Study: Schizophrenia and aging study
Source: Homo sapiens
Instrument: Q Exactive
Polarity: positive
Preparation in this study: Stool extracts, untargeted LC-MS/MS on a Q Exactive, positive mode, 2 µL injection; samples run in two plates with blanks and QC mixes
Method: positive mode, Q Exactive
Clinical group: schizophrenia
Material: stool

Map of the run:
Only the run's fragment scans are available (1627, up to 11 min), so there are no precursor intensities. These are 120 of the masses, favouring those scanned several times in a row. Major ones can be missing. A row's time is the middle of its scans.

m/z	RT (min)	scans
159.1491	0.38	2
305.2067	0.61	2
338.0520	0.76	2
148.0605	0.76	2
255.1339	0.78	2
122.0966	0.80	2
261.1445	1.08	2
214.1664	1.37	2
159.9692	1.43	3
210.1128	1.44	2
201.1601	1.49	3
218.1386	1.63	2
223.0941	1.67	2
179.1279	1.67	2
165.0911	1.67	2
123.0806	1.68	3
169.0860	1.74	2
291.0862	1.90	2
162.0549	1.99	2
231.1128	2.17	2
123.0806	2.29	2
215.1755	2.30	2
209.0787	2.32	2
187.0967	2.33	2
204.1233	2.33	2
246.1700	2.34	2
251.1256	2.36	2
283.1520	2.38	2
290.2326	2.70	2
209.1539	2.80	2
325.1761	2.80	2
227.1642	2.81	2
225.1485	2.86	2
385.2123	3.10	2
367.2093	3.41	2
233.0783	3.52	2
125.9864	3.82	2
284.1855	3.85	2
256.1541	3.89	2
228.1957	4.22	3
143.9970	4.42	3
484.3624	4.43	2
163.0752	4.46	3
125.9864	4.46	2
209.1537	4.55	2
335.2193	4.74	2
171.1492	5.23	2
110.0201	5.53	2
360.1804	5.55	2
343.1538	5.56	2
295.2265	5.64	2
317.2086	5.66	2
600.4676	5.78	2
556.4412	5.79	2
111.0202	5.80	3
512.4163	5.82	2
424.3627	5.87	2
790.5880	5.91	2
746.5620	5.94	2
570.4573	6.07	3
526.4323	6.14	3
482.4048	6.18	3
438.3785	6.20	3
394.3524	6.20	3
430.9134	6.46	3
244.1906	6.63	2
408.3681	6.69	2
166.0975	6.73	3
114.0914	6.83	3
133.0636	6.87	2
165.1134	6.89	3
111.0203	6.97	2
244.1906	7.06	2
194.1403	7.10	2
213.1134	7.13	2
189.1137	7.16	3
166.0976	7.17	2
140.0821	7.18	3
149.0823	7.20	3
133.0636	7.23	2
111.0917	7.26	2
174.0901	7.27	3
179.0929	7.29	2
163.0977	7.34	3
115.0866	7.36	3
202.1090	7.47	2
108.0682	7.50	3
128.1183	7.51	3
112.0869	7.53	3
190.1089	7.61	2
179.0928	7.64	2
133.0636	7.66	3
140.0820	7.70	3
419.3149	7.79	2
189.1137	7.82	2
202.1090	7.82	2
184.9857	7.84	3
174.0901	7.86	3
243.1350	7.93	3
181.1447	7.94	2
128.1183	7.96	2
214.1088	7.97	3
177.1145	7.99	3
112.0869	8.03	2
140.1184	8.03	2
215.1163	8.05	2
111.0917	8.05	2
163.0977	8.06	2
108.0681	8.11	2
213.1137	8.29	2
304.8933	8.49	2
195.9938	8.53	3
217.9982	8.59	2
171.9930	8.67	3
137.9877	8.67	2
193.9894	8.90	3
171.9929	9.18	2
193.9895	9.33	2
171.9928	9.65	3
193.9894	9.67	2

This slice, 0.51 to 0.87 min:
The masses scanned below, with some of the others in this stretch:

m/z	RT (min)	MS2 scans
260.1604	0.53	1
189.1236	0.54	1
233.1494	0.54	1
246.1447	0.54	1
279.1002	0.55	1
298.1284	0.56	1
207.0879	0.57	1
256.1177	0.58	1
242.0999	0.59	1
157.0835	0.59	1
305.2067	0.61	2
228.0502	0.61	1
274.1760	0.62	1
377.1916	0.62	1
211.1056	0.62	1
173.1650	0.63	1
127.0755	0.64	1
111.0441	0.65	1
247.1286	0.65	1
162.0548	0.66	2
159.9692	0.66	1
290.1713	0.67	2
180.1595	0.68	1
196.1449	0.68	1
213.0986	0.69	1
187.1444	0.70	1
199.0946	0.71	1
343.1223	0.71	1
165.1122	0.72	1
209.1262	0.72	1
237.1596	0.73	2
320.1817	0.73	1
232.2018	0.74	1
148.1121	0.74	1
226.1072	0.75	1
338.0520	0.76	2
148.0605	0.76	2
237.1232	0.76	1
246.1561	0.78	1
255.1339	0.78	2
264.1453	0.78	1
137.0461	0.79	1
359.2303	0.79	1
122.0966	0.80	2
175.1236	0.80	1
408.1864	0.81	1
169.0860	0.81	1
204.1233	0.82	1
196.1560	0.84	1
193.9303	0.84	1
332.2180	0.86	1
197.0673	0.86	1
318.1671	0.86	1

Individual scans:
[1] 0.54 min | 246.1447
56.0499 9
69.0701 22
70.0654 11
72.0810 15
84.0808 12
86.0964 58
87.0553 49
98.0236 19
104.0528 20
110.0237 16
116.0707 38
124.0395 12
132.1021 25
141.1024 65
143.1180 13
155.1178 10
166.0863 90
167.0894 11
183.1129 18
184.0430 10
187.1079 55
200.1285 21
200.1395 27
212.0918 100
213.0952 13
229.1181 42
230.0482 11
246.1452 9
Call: Assigned ions: 166.0863 C9H12NO2+, 141.1024 C7H13N2O+, 86.0964 C5H12N+. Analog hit: aspartylleucine | CC(C)CC(NC(=O)C(N)CC(=O)O)C(=O)O | [M+H]+ | delta -0.9840 | +HN -O. That gives C10H19N3O4 ([M+H]+). Likely change: O replaced by NH (such as acid to amide). The formula is firmer than the structure.

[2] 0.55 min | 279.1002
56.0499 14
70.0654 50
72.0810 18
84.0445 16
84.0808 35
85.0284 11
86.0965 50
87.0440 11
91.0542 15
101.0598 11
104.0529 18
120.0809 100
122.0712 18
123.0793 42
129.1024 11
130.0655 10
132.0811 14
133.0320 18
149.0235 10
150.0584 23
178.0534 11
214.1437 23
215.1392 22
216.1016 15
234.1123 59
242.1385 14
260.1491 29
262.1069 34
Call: Tentatively gamma-Glutamylmethionine, CSCCC(NC(=O)CCC(N)C(=O)O)C(=O)O (C10H18N2O5S, [M+H]+). (p = 0.68). Likely class: Carboxylic acids and derivatives. A better scan would help confirm this.
Structure candidates for C10H18N2O5S [M+H]+, most likely first: gamma-Glutamylmethionine, CSCCC(NC(=O)CCC(N)C(=O)O)C(=O)O (0.68); something else (0.32)

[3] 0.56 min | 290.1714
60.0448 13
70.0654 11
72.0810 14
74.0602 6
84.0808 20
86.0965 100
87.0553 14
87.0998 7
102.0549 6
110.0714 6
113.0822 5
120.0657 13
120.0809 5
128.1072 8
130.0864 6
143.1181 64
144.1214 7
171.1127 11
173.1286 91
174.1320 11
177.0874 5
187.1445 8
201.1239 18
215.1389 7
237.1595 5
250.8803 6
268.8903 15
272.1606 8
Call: Peaks explained: 173.1286 C8H17N2O2+, 143.1181 C7H15N2O+, 86.0965 C5H12N+. C12H24N3O5+; most likely C12H23N3O5 as [M+H]+. No structure assigned. (p = 0.97).
Structure candidates for C12H23N3O5 [M+H]+, most likely first: Leu-Ser-Ala, CC(C)CC(N)C(=O)NC(CO)C(=O)NC(C)C(=O)O (0.16); Ile-Ser-Ala, CCC(C)C(N)C(=O)NC(CO)C(=O)NC(C)C(=O)O (0.05); something else (0.79)

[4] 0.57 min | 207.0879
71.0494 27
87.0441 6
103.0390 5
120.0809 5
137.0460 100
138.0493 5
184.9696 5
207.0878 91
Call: Peaks explained: 137.0460 C5H5N4O+, 71.0494 C4H7O+. C9H11N4O2+; most likely C9H10N4O2 as [M+H]+. No structure assigned. (p = 0.92).
Structure candidates for C9H10N4O2 [M+H]+, most likely first: CC(=O)CCn1cnc2c(=O)[nH]cnc21 (in silico) (0.13); CC(=O)CCn1cnc2nc[nH]c(=O)c21 (in silico) (0.07); 9-(oxolan-2-yl)-1H-purin-6-one, O=c1[nH]cnc2c1ncn2C1CCCO1 (0.04); something else (0.76)

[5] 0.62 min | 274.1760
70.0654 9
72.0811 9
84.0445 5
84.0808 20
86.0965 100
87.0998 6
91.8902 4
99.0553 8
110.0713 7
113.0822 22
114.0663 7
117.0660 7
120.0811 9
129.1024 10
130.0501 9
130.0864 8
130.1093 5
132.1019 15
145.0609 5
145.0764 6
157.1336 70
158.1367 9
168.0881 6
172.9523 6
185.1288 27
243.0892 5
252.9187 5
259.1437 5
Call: Fragments: 185.1288 C9H17N2O2+, 157.1336 C8H17N2O+, 132.1019 C6H14NO2+, 129.1024 C6H13N2O+, 86.0965 C5H12N+, 84.0808 C5H10N+. C12H24N3O4+; most likely C12H23N3O4 as [M+H]+. No structure assigned. (p = 0.96).
Structure candidates for C12H23N3O4 [M+H]+, most likely first: Ala-Leu-Ala, CC(C)CC(NC(=O)C(C)N)C(=O)NC(C)C(=O)O (0.17); Ala-Ile-Ala, CCC(C)C(NC(=O)C(C)N)C(=O)NC(C)C(=O)O (0.10); Ala-Ala-Ile, CCC(C)C(NC(=O)C(C)NC(=O)C(C)N)C(=O)O (0.07); Leu-Ala-Ala, CC(C)CC(N)C(=O)NC(C)C(=O)NC(C)C(=O)O (0.04); something else (0.62)

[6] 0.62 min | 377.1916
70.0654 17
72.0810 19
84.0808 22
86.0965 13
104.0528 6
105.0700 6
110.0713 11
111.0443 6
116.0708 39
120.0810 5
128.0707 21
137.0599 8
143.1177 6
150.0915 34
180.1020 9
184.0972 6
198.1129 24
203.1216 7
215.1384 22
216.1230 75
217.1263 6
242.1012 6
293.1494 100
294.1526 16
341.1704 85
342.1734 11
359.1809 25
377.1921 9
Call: Peaks explained: 341.1704 C16H25N2O6+, 293.1494 C15H21N2O4+, 216.1230 C10H18NO4+, 116.0708 C5H10NO2+. C16H29N2O8+; most likely C16H28N2O8 as [M+H]+. No structure assigned. (p = 0.88).
Structure candidates for C16H28N2O8 [M+H]+, most likely first: CC(C)C(NCC(=O)C(O)C(O)C(O)CO)C(=O)N1CCCC1C(=O)O (in silico) (0.09); CC(C)C(NCC1(O)OC(CO)C(O)C1O)C(=O)N1CCCC1C(=O)O (in silico) (0.05); something else (0.86)

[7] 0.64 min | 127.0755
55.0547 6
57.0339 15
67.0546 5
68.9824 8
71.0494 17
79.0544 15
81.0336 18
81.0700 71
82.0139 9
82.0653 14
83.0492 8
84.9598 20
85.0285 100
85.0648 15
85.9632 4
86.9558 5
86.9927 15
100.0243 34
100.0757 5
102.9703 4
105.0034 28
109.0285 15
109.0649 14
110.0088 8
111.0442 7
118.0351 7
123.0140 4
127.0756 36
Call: Fragments: 85.0648 C5H9O+, 85.0285 C4H5O2+, 81.0700 C6H9+, 81.0336 C5H5O+, 79.0544 C6H7+, 71.0494 C4H7O+. Ion formula C7H11O2+; adduct and structure open. (p = 1.00)

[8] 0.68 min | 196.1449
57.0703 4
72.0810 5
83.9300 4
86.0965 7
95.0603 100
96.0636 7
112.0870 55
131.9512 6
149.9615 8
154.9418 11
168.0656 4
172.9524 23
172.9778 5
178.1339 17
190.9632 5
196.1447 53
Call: C10H18N3O+; most likely C10H17N3O as [M+H]+. No structure assigned. A better scan would help confirm this. (p = 0.91)

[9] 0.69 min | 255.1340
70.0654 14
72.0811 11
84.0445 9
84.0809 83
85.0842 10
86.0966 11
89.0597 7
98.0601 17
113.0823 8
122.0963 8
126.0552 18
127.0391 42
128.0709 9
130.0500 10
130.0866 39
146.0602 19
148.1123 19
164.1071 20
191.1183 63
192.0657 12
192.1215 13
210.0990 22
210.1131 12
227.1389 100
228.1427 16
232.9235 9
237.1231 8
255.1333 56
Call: Assigned ions: 227.1389 C11H19N2O3+, 191.1183 C11H15N2O+, 127.0391 C6H7O3+, 84.0809 C5H10N+. Ion formula C12H19N2O4+; adduct and structure open. (p = 0.96) Likely class: Carboxylic acids and derivatives.

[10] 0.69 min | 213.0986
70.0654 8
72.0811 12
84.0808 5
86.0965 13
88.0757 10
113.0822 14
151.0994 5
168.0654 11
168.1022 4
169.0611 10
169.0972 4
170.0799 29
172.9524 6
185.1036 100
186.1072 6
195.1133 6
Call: Peaks explained: 185.1036 C7H13N4O2+, 113.0822 C4H9N4+, 86.0965 C5H12N+, 72.0811 C4H10N+. Tentatively CN(C=O)c1c(N)n(C)c(=O)n(C)c1=O (C8H12N4O3, [M+H]+). (p = 0.51).
Structure candidates for C8H12N4O3 [M+H]+, most likely first: CN(C=O)c1c(N)n(C)c(=O)n(C)c1=O (0.51); something else (0.49)

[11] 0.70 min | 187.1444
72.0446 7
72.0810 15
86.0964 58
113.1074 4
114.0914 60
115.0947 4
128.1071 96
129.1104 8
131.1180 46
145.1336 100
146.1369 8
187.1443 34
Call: Peaks explained: 145.1336 C7H17N2O+, 131.1180 C6H15N2O+, 128.1071 C7H14NO+, 114.0914 C6H12NO+, 86.0964 C5H12N+, 72.0810 C4H10N+. [M+H]+, C9H18N2O2, CC(=O)NCCCCCNC(C)=O, N-(5-acetamidopentyl)acetamide [level 2]

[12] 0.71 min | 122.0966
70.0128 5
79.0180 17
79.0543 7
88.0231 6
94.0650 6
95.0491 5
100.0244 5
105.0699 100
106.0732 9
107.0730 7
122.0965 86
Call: Fragment formulas: 105.0699 C8H9+, 79.0543 C6H7+. Ion formula C8H12N+; adduct and structure open. (p = 1.00) Likely class: Benzene and substituted derivatives.

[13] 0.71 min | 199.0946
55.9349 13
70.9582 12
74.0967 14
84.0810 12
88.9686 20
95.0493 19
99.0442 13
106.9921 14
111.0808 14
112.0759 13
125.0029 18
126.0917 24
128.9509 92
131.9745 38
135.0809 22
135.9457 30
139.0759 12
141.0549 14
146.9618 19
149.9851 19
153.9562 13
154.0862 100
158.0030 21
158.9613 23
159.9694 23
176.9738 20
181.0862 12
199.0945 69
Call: Small ions: 154.0862 C8H12NO2+, 141.0549 C7H9O3+, 126.0917 C7H12NO+, 99.0442 C5H7O2+.

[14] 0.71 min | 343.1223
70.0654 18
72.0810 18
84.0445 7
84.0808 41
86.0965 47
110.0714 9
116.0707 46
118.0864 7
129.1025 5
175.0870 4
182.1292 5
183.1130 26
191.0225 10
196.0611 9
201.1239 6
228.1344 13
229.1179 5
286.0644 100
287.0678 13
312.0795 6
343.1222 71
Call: C17H19N4O2S+; most likely C17H18N4O2S as [M+H]+. No structure assigned. A better scan would help confirm this. (p = 0.74).
Structure candidates for C17H18N4O2S [M+H]+, most likely first: CN1CCN(C2=Nc3ccccc3Nc3sc(C(=O)O)cc32)CC1 (0.31); something else (0.69)

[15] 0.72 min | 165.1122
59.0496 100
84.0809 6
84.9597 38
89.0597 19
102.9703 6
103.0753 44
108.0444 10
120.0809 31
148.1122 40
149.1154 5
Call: Small ions: 120.0809 C8H10N+, 103.0753 C5H11O2+, 89.0597 C4H9O2+, 84.0809 C5H10N+, 59.0496 C3H7O+. Often a marker: 120.0809 (phenylalanine immonium), 89.0597 (polyethylene glycol unit); isomers are possible.

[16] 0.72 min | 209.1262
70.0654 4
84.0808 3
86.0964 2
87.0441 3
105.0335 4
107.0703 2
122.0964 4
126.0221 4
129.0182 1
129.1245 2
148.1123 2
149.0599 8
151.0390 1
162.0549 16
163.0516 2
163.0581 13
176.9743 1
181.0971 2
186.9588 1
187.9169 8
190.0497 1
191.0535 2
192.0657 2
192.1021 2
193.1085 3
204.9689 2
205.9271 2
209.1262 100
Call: Comes out with scan 11, and the two masses fit one molecule, C9H18N2O2, as [M+H]+ there and [M+Na]+ here. That would make the ion C9H18N2NaO2+.

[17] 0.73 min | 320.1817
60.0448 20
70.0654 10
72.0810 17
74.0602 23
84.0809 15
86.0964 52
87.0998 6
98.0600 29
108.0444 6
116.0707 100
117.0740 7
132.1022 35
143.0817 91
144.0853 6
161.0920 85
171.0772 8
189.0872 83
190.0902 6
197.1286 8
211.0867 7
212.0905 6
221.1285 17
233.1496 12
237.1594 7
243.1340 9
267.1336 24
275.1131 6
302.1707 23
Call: Assigned ions: 189.0872 C7H13N2O4+, 161.0920 C6H13N2O3+, 143.0817 C6H11N2O2+, 116.0707 C5H10NO2+. C13H26N3O6+; most likely C13H25N3O6 as [M+H]+. No structure assigned. (p = 0.96).
Structure candidates for C13H25N3O6 [M+H]+, most likely first: Ser-Thr-Ile, CCC(C)C(NC(=O)C(NC(=O)C(N)CO)C(C)O)C(=O)O (0.11); Ser-Thr-Leu, CC(C)CC(NC(=O)C(NC(=O)C(N)CO)C(C)O)C(=O)O (0.09); something else (0.80)

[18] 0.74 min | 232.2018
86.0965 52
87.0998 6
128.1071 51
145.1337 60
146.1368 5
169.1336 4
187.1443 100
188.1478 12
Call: Fragment formulas: 187.1443 C9H19N2O2+, 169.1336 C9H17N2O+, 145.1337 C7H17N2O+, 128.1071 C7H14NO+, 86.0965 C5H12N+. C11H26N3O2+; most likely C11H22N2O2 as [M+NH4]+. No structure assigned. (p = 0.90) Likely class: Carboxylic acids and derivatives.

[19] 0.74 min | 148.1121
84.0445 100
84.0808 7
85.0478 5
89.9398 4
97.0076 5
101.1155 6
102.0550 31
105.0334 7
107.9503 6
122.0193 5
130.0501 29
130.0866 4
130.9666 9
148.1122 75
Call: Ion formula C10H14N+; adduct and structure open. May be an in-source fragment. Much of the strong signal is not assigned to this ion.

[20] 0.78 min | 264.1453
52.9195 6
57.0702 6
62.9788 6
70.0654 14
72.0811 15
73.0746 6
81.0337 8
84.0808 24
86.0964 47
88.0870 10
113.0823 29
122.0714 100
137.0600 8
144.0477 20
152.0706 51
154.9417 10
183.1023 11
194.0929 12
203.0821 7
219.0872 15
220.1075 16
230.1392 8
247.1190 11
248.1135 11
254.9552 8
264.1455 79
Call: Assigned ions: 152.0706 C8H10NO2+, 122.0714 C6H8N3+. The ion is best explained as C12H18N5O2+.

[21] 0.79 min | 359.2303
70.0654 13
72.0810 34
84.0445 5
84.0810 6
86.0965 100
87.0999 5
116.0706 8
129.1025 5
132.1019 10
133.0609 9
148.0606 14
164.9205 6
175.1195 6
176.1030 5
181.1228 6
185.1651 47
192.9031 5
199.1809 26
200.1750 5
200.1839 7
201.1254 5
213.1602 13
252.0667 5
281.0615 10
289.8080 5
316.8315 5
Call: Fragments: 199.1809 C11H23N2O+, 185.1651 C10H21N2O+, 86.0965 C5H12N+, 72.0810 C4H10N+. C16H31N4O5+; most likely C16H30N4O5 as [M+H]+. No structure assigned. (p = 0.92) Likely class: Polypeptides.

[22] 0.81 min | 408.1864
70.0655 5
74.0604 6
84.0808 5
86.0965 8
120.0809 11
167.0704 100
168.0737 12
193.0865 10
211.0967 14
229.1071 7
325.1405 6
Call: Fragments: 211.0967 C11H15O4+, 167.0704 C9H11O3+. C17H30NO10+; most likely C17H26O10 as [M+NH4]+. No structure assigned. (p = 0.95).
Structure candidates for C17H26O10 [M+NH4]+, most likely first: COc1cc(CC(O)CO)cc(OC)c1OC1OC(CO)C(O)C(O)C1O (0.52); Todatriol glucoside, COc1cc(CC(O)COC2OC(CO)C(O)C(O)C2O)cc(O)c1OC (0.10); COc1cc(CC(O)COC2OC(CO)C(O)C(O)C2O)cc(OC)c1O (0.06); something else (0.32)

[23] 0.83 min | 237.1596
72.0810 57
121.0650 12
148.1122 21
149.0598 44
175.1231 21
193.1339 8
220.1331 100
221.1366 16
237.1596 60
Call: Fragments: 220.1331 C13H18NO2+, 149.0598 C9H9O2+, 148.1122 C10H14N+, 72.0810 C4H10N+. C13H21N2O2+; most likely C13H20N2O2 as [M+H]+. No structure assigned. (p = 0.95).
Structure candidates for C13H20N2O2 [M+H]+, most likely first: N-(4-aminobutyl)-3-(4-hydroxyphenyl)propanimidic acid, NCCCCNC(=O)CCc1ccc(O)cc1 (0.25); NCCCCNC(=O)CCc1cccc(O)c1 (in silico) (0.10); N-(4-aminobutyl)-3-(2-hydroxyphenyl)propanamide, NCCCCNC(=O)CCc1ccccc1O (0.08); something else (0.57)

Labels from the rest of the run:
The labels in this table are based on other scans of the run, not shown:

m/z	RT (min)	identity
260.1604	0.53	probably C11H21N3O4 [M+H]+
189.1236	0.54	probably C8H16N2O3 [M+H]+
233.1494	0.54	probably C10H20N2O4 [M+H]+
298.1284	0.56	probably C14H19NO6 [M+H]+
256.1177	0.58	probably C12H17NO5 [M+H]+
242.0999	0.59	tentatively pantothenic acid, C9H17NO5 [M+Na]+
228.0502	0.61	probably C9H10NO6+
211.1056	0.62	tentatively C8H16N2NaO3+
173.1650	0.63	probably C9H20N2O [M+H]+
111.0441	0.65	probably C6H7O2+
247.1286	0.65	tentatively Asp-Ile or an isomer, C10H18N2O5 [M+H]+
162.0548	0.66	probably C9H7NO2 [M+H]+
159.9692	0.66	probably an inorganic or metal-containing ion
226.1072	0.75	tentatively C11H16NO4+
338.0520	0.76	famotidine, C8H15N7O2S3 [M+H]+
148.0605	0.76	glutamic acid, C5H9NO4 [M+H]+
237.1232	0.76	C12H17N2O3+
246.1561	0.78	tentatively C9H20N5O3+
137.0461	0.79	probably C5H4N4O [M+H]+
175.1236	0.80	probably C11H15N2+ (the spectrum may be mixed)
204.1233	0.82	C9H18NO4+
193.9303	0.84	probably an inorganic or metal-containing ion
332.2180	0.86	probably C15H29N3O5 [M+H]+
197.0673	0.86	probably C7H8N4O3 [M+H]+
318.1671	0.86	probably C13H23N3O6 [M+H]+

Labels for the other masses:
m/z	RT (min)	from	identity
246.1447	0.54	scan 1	probably C10H19N3O4 [M+H]+
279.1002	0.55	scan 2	tentatively gamma-Glutamylmethionine, C10H18N2O5S [M+H]+
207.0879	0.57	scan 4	probably C9H10N4O2 [M+H]+
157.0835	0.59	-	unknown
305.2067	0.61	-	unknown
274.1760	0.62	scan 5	probably C12H23N3O4 [M+H]+
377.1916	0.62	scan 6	probably C16H28N2O8 [M+H]+
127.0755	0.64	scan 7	C7H11O2+
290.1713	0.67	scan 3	probably C12H23N3O5 [M+H]+
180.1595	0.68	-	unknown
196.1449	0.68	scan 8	probably C10H17N3O [M+H]+
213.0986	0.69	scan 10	tentatively CN(C=O)c1c(N)n(C)c(=O)n(C)c1=O, C8H12N4O3 [M+H]+
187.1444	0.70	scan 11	putatively N-(5-acetamidopentyl)acetamide, C9H18N2O2 [M+H]+
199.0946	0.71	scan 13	unknown
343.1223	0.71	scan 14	probably C17H18N4O2S [M+H]+
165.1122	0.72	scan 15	unknown
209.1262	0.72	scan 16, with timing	probably [M+Na]+ of the molecule that gives 187.1444 (putatively N-(5-acetamidopentyl)acetamide)
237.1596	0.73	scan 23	probably C13H20N2O2 [M+H]+
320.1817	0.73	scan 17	probably C13H25N3O6 [M+H]+
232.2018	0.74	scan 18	probably C11H22N2O2 [M+NH4]+
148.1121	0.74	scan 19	probably C10H14N+ (the spectrum may be mixed)
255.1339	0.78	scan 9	C12H19N2O4+
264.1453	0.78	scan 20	C12H18N5O2+
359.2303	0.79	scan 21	probably C16H30N4O5 [M+H]+
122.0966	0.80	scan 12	C8H12N+
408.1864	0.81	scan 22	probably C17H26O10 [M+NH4]+
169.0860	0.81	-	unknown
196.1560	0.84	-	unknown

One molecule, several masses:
- At 0.70 min, 2 masses probably come from one molecule, putatively N-(5-acetamidopentyl)acetamide (C9H18N2O2): 187.1444 [M+H]+ and 209.1262 [M+Na]+.